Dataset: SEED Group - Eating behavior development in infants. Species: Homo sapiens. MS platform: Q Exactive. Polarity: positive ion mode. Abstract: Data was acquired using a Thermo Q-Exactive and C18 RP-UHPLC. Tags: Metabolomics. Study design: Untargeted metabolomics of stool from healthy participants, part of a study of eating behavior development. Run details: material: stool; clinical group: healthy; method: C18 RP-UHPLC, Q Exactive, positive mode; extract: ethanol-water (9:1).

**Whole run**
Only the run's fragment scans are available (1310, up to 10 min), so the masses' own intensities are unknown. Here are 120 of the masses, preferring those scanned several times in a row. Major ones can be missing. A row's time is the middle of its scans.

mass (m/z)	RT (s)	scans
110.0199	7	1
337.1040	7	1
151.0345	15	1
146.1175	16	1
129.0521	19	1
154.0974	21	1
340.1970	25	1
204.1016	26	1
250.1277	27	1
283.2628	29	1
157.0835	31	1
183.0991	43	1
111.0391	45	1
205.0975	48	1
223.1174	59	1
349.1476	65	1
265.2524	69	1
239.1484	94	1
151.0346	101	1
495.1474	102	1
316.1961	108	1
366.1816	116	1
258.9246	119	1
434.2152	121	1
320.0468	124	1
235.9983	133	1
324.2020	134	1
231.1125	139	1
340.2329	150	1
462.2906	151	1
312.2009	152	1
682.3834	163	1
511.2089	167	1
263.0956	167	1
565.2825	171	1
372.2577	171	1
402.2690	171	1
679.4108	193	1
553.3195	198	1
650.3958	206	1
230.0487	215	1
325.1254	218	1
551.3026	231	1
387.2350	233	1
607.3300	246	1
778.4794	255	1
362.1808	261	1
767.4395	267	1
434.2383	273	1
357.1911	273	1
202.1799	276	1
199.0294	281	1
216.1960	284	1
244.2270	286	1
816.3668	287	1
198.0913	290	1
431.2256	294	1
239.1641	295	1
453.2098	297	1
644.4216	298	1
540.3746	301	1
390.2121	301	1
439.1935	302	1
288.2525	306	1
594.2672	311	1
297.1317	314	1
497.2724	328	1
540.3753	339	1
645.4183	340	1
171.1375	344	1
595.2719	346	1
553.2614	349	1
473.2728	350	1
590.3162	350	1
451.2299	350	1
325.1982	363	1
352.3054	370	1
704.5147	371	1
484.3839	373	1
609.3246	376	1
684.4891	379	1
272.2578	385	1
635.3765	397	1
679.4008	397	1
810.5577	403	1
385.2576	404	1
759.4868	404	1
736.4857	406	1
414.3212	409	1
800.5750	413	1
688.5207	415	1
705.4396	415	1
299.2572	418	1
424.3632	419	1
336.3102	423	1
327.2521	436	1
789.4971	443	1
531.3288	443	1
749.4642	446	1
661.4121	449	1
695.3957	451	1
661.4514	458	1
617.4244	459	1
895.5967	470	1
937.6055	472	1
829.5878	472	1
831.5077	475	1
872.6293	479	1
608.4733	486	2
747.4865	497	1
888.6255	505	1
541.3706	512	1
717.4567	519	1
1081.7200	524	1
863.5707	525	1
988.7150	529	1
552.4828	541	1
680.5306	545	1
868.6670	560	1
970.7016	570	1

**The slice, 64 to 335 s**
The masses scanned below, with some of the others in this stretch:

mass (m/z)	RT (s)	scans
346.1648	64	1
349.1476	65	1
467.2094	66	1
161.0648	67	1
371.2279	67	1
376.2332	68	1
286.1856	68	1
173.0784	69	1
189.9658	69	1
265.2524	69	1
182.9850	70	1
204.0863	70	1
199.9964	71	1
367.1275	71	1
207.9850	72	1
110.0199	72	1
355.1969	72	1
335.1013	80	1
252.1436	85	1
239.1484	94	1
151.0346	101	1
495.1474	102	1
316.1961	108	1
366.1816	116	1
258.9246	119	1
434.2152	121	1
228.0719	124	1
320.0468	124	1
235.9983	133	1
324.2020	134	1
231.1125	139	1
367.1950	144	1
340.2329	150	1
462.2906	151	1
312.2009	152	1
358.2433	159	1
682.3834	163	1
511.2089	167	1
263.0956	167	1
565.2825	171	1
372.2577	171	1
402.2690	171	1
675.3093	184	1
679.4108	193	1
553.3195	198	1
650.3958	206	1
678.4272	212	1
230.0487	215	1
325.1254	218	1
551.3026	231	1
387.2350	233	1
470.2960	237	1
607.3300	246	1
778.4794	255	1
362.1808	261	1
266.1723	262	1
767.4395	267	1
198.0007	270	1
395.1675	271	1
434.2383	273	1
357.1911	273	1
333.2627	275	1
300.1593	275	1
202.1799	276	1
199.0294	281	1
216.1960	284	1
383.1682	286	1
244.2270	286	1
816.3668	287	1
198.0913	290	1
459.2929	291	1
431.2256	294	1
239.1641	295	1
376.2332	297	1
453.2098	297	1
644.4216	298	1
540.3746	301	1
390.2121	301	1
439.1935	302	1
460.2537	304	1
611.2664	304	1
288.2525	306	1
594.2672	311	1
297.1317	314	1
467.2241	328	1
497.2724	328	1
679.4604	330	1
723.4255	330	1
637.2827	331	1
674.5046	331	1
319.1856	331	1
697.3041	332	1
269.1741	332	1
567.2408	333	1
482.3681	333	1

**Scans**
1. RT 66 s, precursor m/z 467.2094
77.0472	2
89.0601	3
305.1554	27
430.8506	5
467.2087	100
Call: C18H36NaO12+; most likely C18H36O12 as [M+Na]+. No structure assigned. This scan alone may not settle the call.
Peaks: 89.0601 C4H9O2+; 305.1554 C12H26NaO7+; 467.2087 C18H36NaO12+ (precursor)
Possible structures for C18H36O12 [M+Na]+ (probability): OCCOCCOCCOCCOCCOCCOC1OC(CO)C(O)C(O)C1O (in silico): 0.11; other: 0.89

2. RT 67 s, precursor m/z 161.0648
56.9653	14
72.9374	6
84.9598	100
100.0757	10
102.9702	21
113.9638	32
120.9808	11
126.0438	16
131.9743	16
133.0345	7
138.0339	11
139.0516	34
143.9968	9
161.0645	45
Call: Formula: undetermined. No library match.

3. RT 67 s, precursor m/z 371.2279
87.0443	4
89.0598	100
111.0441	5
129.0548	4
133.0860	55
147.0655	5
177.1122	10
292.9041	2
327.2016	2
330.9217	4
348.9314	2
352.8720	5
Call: Likely Octaethylene glycol, OCCOCCOCCOCCOCCOCCOCCOCCO (C16H34O9, [M+H]+). Class: Organooxygen compounds.
Peaks: 87.0443 C4H7O2+; 89.0598 C4H9O2+ (piece *CCOCCO); 111.0441 C6H7O2+; 129.0548 C6H9O3+; 147.0655 C6H11O4+; 177.1122 C8H17O4+ (piece *CCOCCOCCOCCO)
Possible structures for C16H34O9 [M+H]+ (probability): Octaethylene glycol, OCCOCCOCCOCCOCCOCCOCCOCCO: 0.90; other: 0.10

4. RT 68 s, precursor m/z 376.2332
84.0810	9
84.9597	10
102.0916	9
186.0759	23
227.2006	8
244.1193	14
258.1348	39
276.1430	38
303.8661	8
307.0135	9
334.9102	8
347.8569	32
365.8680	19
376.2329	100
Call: By mass alone: 102.0916 C5H12NO+, 84.0810 C5H10N+. Possible markers: 84.0810 (lysine or pipecolate immonium). Formula: undetermined. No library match.

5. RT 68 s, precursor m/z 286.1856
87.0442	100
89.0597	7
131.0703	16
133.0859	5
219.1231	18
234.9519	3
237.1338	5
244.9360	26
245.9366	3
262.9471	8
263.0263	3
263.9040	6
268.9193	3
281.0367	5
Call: Ion formula probably C11H28NO7+.
Peaks: 87.0442 C4H7O2+; 89.0597 C4H9O2+; 131.0703 C6H11O3+; 219.1231 C10H19O5+; 237.1338 C10H21O6+
Possible structures for C11H24O7 [M+NH4]+ (probability): COC(O)COCCOCCOCCOCCO: 0.47; other: 0.53

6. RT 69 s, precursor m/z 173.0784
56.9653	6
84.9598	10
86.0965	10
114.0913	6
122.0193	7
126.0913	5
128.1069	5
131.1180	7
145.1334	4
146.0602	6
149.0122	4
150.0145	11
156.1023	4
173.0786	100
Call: Formula: undetermined. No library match.

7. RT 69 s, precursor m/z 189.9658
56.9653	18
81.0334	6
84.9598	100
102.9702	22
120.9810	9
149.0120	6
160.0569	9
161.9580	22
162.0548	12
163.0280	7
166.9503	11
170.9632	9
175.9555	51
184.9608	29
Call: Likely inorganic or metal-containing ion.

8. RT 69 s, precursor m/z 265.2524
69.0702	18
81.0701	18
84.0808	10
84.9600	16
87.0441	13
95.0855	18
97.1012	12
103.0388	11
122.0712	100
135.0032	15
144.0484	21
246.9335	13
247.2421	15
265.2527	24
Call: Precursor loses H2O to 247.2421. By mass alone: 97.1012 C7H13+, 95.0855 C7H11+, 81.0701 C6H9+, 69.0702 C5H9+. Formula: undetermined. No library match.

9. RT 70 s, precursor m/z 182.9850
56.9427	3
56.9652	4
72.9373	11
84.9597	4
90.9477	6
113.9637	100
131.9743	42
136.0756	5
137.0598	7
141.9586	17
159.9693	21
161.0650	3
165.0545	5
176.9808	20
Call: Likely inorganic or metal-containing ion.

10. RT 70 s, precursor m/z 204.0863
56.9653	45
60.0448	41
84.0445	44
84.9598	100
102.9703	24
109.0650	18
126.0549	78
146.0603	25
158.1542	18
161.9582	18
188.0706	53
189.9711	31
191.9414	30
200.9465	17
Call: Composition C8H14NO5+; not identified further. This scan alone may not settle the call. Much of the strong signal is not assigned to this ion.

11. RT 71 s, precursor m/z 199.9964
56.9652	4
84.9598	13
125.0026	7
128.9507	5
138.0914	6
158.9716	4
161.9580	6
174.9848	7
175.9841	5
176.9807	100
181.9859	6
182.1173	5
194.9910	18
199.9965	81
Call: Likely inorganic or metal-containing ion.

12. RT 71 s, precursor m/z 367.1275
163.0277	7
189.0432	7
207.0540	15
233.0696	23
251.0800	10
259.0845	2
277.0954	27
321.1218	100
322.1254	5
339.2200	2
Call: Tentatively Tyr-Tyr, NC(Cc1ccc(O)cc1)C(=O)NC(Cc1ccc(O)cc1)C(=O)O or a related isomer (C18H20N2O5, [M+Na]+). This ion alone may not settle the call.
Peaks: 189.0432 C11H6N2Na+; 207.0540 C11H8N2NaO+; 321.1218 C17H18N2NaO3+ loss of CH2O2

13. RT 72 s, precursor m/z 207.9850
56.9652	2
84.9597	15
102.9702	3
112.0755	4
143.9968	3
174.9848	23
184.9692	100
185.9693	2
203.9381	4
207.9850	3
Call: Likely inorganic or metal-containing ion.

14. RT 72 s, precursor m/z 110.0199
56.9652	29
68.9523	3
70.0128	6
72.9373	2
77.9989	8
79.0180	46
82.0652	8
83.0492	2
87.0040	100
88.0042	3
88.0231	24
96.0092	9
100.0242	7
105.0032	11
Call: Likely inorganic or metal-containing ion. This scan alone may not settle the call.

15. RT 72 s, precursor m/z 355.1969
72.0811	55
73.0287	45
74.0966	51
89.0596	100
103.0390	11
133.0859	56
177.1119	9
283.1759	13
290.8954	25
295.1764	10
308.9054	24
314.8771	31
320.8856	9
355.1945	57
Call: C15H31O9+; most likely C15H30O9 as [M+H]+. No structure assigned. This scan alone may not settle the call.
Peaks: 73.0287 C3H5O2+; 89.0596 C4H9O2+; 103.0390 C4H7O3+; 177.1119 C8H17O4+; 283.1759 C12H27O7+ loss of C3H4O2; 295.1764 C13H27O7+ loss of C2H4O2; 355.1945 C15H31O9+ (precursor)
Possible structures for C15H30O9 [M+H]+ (probability): O=COCCOCCOCCOCCOCCOCCOCCO (in silico): 0.14; other: 0.86

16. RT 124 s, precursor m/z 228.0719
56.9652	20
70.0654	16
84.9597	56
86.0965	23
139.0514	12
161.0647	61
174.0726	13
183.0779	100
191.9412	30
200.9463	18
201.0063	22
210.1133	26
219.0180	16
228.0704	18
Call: Formula: undetermined. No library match.

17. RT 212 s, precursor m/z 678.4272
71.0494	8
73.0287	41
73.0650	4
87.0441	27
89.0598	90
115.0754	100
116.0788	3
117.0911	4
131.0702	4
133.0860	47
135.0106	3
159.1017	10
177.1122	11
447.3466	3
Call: C30H64NO15+; most likely C30H60O15 as [M+NH4]+. No structure assigned.
Peaks: 71.0494 C4H7O+; 73.0287 C3H5O2+; 87.0441 C4H7O2+; 89.0598 C4H9O2+; 115.0754 C6H11O2+; 131.0702 C6H11O3+; 159.1017 C8H15O3+; 177.1122 C8H17O4+
Possible structures for C30H60O15 [M+NH4]+ (probability): CCCC(=O)OCCOCCOCCOCCOCCOCCOCCOCCOCCOCCOCCOCCOCCO (in silico): 0.14; C=COCCOCCOCCOCCOCCOCCOCCOCCOCCOCCOCCOCCOCCOCCO: 0.11; CC(C)C(=O)OCCOCCOCCOCCOCCOCCOCCOCCOCCOCCOCCOCCOCCO (in silico): 0.04; other: 0.71

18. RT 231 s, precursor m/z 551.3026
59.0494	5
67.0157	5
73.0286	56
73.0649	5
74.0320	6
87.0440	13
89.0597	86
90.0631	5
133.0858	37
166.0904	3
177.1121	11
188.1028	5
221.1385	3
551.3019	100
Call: C24H48NaO12+; most likely C24H48O12 as [M+Na]+. No structure assigned. This ion alone may not settle the call.
Peaks: 59.0494 C3H7O+; 67.0157 C2H4NaO+; 73.0286 C3H5O2+; 73.0649 C4H9O+; 87.0440 C4H7O2+; 89.0597 C4H9O2+; 177.1121 C8H17O4+; 551.3019 C24H48NaO12+ (precursor)

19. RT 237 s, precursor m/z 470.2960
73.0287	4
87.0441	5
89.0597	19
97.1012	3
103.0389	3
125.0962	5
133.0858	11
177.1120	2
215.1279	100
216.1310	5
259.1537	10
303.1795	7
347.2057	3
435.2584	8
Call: C21H44NO10+; most likely C21H40O10 as [M+NH4]+. No structure assigned.
Peaks: 87.0441 C4H7O2+; 89.0597 C4H9O2+; 125.0962 C8H13O+; 215.1279 C11H19O4+; 435.2584 C21H39O9+ loss of H2O + NH3
Possible structures for C21H40O10 [M+NH4]+ (probability): O=C(O)CCCCCCCC(=O)OCCOCCOCCOCCOCCOCCO (in silico): 0.19; other: 0.81

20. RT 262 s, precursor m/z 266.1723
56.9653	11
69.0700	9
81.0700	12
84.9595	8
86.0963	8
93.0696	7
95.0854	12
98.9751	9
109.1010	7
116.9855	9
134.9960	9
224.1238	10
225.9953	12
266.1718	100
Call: Composition C13H25NNaO3+; not identified further. This ion alone may not settle the call.
Peaks: 69.0700 C5H9+; 81.0700 C6H9+; 86.0963 C5H12N+; 93.0696 C7H9+; 95.0854 C7H11+; 109.1010 C8H13+; 266.1718 C13H25NNaO3+ (precursor)

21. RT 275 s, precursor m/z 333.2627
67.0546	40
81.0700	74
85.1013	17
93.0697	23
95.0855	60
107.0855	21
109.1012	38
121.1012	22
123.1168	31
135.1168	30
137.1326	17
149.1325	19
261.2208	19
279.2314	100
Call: C18H37O5+; most likely C18H36O5 as [M+H]+. No structure assigned. Class: Fatty Acyls.
Peaks: 67.0546 C5H7+; 81.0700 C6H9+; 85.1013 C6H13+; 93.0697 C7H9+; 95.0855 C7H11+; 107.0855 C8H11+; 109.1012 C8H13+; 121.1012 C9H13+; 123.1168 C9H15+; 135.1168 C10H15+; 137.1326 C10H17+; 149.1325 C11H17+; 261.2208 C18H29O+; 279.2314 C18H31O2+ loss of 3 H2O
Possible structures for C18H36O5 [M+H]+ (probability): CCCCCC(O)C(O)CC(O)CCCCCCCCC(=O)O (in silico): 0.05; 9,10,13-trihydroxystearic acid, CCCCCC(O)CCC(O)C(O)CCCCCCCC(=O)O: 0.04; 9,12,13-trihydroxyoctadecanoic acid, CCCCCC(O)C(O)CCC(O)CCCCCCCC(=O)O (in silico): 0.03; other: 0.88

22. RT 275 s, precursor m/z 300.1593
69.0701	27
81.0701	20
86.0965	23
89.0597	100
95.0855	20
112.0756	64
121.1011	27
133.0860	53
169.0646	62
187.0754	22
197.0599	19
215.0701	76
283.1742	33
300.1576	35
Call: C18H22NO3+; most likely C18H21NO3 as [M+H]+. No structure assigned.
Peaks: 69.0701 C5H9+; 81.0701 C6H9+; 86.0965 C5H12N+; 95.0855 C7H11+; 112.0756 C6H10NO+; 121.1011 C9H13+; 169.0646 C12H9O+; 187.0754 C12H11O2+; 197.0599 C13H9O2+; 215.0701 C13H11O3+ loss of C5H11N; 300.1576 C18H22NO3+ (precursor)
Possible structures for C18H21NO3 [M+H]+ (probability): O=C(C=CC=CC=Cc1ccc(O)c(O)c1)N1CCCCC1: 0.49; other: 0.51

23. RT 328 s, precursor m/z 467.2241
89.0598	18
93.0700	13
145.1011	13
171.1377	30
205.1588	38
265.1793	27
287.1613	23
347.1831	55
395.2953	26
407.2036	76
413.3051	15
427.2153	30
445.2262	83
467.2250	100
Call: C22H36NaO9+; most likely C22H36O9 as [M+Na]+. No structure assigned.
Peaks: 89.0598 C4H9O2+; 93.0700 C7H9+; 145.1011 C11H13+; 171.1377 C10H19O2+; 205.1588 C14H21O+; 265.1793 C16H25O3+; 287.1613 C16H24NaO3+; 407.2036 C20H32NaO7+ loss of C2H4O2; 467.2250 C22H36NaO9+ (precursor)

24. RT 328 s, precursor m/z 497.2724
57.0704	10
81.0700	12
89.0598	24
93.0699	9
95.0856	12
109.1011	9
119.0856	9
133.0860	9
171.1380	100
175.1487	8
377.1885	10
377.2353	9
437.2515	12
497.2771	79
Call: Precursor loses C2H4O2 to 437.2515. By mass alone: 119.0856 C9H11+, 109.1011 C8H13+, 95.0856 C7H11+, 93.0699 C7H9+, 89.0598 C4H9O2+, 81.0700 C6H9+, 57.0704 C4H9+. Possible markers: 89.0598 (polyethylene glycol unit). Formula: undetermined. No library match.

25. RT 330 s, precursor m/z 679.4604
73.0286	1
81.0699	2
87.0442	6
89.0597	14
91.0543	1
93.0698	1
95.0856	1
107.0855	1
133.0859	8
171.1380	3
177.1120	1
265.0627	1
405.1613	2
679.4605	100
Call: Tentatively PPG (11), CC(O)COC(C)COC(C)COC(C)COC(C)COC(C)COC(C)COC(C)COC(C)COC(C)COC(C)CO (C33H68O12, [M+Na]+). This ion alone may not settle the call.
Peaks: 73.0286 C3H5O2+; 81.0699 C6H9+; 87.0442 C4H7O2+; 89.0597 C4H9O2+; 91.0543 C7H7+; 93.0698 C7H9+; 95.0856 C7H11+; 107.0855 C8H11+; 171.1380 C10H19O2+; 177.1120 C8H17O4+; 679.4605 C33H68NaO12+ (precursor)

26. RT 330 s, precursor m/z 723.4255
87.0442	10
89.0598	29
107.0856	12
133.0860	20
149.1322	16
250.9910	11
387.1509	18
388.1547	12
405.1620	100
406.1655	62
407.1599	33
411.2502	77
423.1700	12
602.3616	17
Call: By mass alone: 149.1322 C11H17+, 107.0856 C8H11+, 89.0598 C4H9O2+, 87.0442 C4H7O2+. Possible markers: 89.0598 (polyethylene glycol unit). Formula: undetermined. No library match.

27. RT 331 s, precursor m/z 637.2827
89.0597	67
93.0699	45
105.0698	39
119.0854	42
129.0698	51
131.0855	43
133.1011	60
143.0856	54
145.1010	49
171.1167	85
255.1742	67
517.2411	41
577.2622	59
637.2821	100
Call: Ion formula probably C30H46NaO13+.
Peaks: 89.0597 C4H9O2+; 93.0699 C7H9+; 105.0698 C8H9+; 119.0854 C9H11+; 129.0698 C10H9+; 131.0855 C10H11+; 143.0856 C11H11+; 145.1010 C11H13+; 171.1167 C13H15+; 255.1742 C18H23O+; 577.2622 C28H42NaO11+ loss of C2H4O2; 637.2821 C30H46NaO13+ (precursor)

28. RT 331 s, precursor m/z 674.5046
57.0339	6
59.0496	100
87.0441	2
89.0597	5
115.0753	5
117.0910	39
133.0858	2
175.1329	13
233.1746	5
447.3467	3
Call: Comes out with scan 25, and together they fit one molecule, C33H68O12, as [M+Na]+ there and [M+NH4]+ here. PPG (11), CC(O)COC(C)COC(C)COC(C)COC(C)COC(C)COC(C)COC(C)COC(C)COC(C)COC(C)CO; C33H68O12, [M+NH4]+. No standard was run.
Peaks: 57.0339 C3H5O+; 59.0496 C3H7O+; 89.0597 C4H9O2+ (piece *COC(C)CO); 115.0753 C6H11O2+; 117.0910 C6H13O2+; 175.1329 C9H19O3+; 233.1746 C12H25O4+
Possible structures for C33H68O12 [M+NH4]+ (probability): PPG (11), CC(O)COC(C)COC(C)COC(C)COC(C)COC(C)COC(C)COC(C)COC(C)COC(C)COC(C)CO: 0.94; other: 0.06

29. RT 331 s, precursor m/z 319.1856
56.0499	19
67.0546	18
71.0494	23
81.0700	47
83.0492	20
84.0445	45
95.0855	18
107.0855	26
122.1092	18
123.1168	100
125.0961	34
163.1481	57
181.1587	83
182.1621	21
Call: C14H27N2O6+; most likely C14H23NO6 as [M+NH4]+. No structure assigned. This ion alone may not settle the call.
Peaks: 56.0499 C3H6N+; 67.0546 C5H7+; 71.0494 C4H7O+; 81.0700 C6H9+; 83.0492 C5H7O+; 84.0445 C4H6NO+; 95.0855 C7H11+; 107.0855 C8H11+; 123.1168 C9H15+; 125.0961 C8H13O+; 163.1481 C12H19+; 181.1587 C12H21O+

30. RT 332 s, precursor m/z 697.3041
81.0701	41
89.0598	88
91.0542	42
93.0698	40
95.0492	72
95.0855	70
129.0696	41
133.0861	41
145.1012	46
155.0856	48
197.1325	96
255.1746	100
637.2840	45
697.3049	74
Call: Precursor loses C2H4O2 to 637.2840. By mass alone: 155.0856 C12H11+, 145.1012 C11H13+, 129.0696 C10H9+, 95.0855 C7H11+, 93.0698 C7H9+, 91.0542 C7H7+, 89.0598 C4H9O2+, 81.0701 C6H9+. Possible markers: 91.0542 (benzyl or tropylium), 89.0598 (polyethylene glycol unit). Formula candidates: C27H54O18P+, score 0.45; C29H49N2O17+, score 0.45; C34H49O15+, score 0.08. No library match.

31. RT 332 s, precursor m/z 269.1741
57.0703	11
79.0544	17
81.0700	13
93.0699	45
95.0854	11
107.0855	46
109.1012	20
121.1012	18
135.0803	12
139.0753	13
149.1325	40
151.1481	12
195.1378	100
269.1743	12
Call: C15H25O4+; most likely C15H24O4 as [M+H]+. No structure assigned.
Peaks: 57.0703 C4H9+; 79.0544 C6H7+; 81.0700 C6H9+; 93.0699 C7H9+; 95.0854 C7H11+; 107.0855 C8H11+; 109.1012 C8H13+; 121.1012 C9H13+; 135.0803 C9H11O+; 139.0753 C8H11O2+; 149.1325 C11H17+; 151.1481 C11H19+; 195.1378 C12H19O2+ loss of C3H6O2; 269.1743 C15H25O4+ (precursor)

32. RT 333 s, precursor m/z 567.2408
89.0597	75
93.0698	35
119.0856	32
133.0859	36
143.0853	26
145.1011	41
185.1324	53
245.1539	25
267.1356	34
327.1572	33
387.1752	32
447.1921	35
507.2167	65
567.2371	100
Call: Ion formula probably C26H40NaO12+.
Peaks: 89.0597 C4H9O2+; 93.0698 C7H9+; 119.0856 C9H11+; 143.0853 C11H11+; 145.1011 C11H13+; 185.1324 C14H17+; 245.1539 C16H21O2+; 267.1356 C16H20NaO2+; 327.1572 C18H24NaO4+; 567.2371 C26H40NaO12+ (precursor)

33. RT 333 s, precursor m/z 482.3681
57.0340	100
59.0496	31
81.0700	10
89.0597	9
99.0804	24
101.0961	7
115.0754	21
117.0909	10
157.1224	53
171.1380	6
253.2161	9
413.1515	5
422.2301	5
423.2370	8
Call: C24H52NO8+; most likely C24H48O8 as [M+NH4]+. No structure assigned.
Peaks: 57.0340 C3H5O+; 59.0496 C3H7O+; 81.0700 C6H9+; 89.0597 C4H9O2+; 99.0804 C6H11O+; 101.0961 C6H13O+; 115.0754 C6H11O2+; 117.0909 C6H13O2+; 157.1224 C9H17O2+; 171.1380 C10H19O2+; 253.2161 C16H29O2+
Possible structures for C24H48O8 [M+NH4]+ (probability): C=CCOCC(C)OCC(C)OCC(C)OCC(C)OCC(C)OCC(C)OCC(C)O (in silico): 0.10; 1,5,9,13,17,21,25,29-octaoxacyclodotriacontane, C1COCCCOCCCOCCCOCCCOCCCOCCCOCCCOC1: 0.08; other: 0.82

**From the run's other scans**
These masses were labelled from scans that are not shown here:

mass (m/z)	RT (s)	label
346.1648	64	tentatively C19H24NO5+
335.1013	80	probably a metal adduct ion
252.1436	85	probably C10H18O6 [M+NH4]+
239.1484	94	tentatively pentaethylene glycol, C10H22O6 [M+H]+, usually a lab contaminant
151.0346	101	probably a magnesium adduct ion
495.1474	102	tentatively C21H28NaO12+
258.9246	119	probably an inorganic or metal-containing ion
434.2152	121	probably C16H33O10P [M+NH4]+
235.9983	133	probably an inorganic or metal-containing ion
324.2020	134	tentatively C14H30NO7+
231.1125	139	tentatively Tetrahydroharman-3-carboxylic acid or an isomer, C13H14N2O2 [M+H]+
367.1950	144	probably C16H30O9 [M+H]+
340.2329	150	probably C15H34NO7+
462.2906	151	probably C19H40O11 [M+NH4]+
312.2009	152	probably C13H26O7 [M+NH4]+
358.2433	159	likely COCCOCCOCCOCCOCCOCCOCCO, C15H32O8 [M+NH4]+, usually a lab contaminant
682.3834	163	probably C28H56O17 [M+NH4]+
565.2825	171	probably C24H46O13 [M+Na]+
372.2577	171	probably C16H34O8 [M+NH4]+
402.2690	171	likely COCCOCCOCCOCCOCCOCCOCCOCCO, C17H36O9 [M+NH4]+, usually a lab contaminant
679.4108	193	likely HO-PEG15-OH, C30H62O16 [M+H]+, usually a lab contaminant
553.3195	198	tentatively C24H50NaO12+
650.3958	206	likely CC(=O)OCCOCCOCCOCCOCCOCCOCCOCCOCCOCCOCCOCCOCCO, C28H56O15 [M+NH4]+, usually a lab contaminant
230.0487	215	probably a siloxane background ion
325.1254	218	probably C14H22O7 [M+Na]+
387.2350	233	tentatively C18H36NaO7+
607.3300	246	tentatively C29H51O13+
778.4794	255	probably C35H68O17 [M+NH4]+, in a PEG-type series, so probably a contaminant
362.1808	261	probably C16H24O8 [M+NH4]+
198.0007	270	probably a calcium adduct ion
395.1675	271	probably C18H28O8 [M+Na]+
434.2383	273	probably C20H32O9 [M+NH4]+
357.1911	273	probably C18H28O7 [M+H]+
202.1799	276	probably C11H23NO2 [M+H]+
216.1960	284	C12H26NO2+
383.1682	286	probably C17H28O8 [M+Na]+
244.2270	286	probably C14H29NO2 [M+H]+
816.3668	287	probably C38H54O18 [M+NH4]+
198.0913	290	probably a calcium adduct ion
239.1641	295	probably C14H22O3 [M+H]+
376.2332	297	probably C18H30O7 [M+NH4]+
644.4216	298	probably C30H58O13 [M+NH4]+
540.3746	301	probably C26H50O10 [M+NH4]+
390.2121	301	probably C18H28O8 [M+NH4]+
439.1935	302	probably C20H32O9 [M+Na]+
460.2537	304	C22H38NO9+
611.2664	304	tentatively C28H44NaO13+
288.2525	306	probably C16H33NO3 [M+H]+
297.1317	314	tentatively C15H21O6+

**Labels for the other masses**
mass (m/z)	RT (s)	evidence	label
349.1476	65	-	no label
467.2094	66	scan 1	probably C18H36O12 [M+Na]+
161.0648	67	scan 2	no label
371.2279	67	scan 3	likely Octaethylene glycol, C16H34O9 [M+H]+, usually a lab contaminant
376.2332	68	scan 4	no label
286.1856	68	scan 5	tentatively C11H28NO7+
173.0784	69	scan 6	no label
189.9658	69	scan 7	probably an inorganic or metal-containing ion
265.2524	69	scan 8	no label
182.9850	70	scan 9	probably an inorganic or metal-containing ion
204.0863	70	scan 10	probably C8H14NO5+ (the spectrum may be mixed)
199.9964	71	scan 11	probably an inorganic or metal-containing ion
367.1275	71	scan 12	tentatively Tyr-Tyr or an isomer, C18H20N2O5 [M+Na]+
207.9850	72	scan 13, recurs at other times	probably an inorganic or metal-containing ion (perhaps background, or a peak's tail)
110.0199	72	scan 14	probably an inorganic or metal-containing ion
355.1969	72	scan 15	probably C15H30O9 [M+H]+
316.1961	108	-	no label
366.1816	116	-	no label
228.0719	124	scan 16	no label
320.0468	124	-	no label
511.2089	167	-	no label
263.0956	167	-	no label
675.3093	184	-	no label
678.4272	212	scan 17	probably C30H60O15 [M+NH4]+
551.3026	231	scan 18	probably C24H48O12 [M+Na]+
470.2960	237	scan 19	probably C21H40O10 [M+NH4]+
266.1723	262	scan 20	probably C13H25NNaO3+
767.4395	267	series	probably a PEG-type polymer or detergent, one of a series 44.026 Da apart in neutral mass
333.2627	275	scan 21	probably C18H36O5 [M+H]+
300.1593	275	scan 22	probably C18H21NO3 [M+H]+
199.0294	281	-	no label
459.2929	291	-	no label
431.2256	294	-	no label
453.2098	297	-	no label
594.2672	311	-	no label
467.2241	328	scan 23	probably C22H36O9 [M+Na]+
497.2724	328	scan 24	no label
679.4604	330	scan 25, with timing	probably [M+Na]+ of the molecule that gives 674.5046 (PPG (11)), usually a lab contaminant
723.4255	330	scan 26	no label
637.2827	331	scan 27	tentatively C30H46NaO13+
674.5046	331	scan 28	PPG (11), C33H68O12 [M+NH4]+, usually a lab contaminant
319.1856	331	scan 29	probably C14H23NO6 [M+NH4]+
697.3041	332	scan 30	no label
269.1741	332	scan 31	probably C15H24O4 [M+H]+
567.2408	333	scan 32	tentatively C26H40NaO12+
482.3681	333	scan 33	probably C24H48O8 [M+NH4]+

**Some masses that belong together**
- At 331 s, 2 masses probably come from one molecule, PPG (11) (C33H68O12), usually a lab contaminant: 674.5046 [M+NH4]+ and 679.4604 [M+Na]+.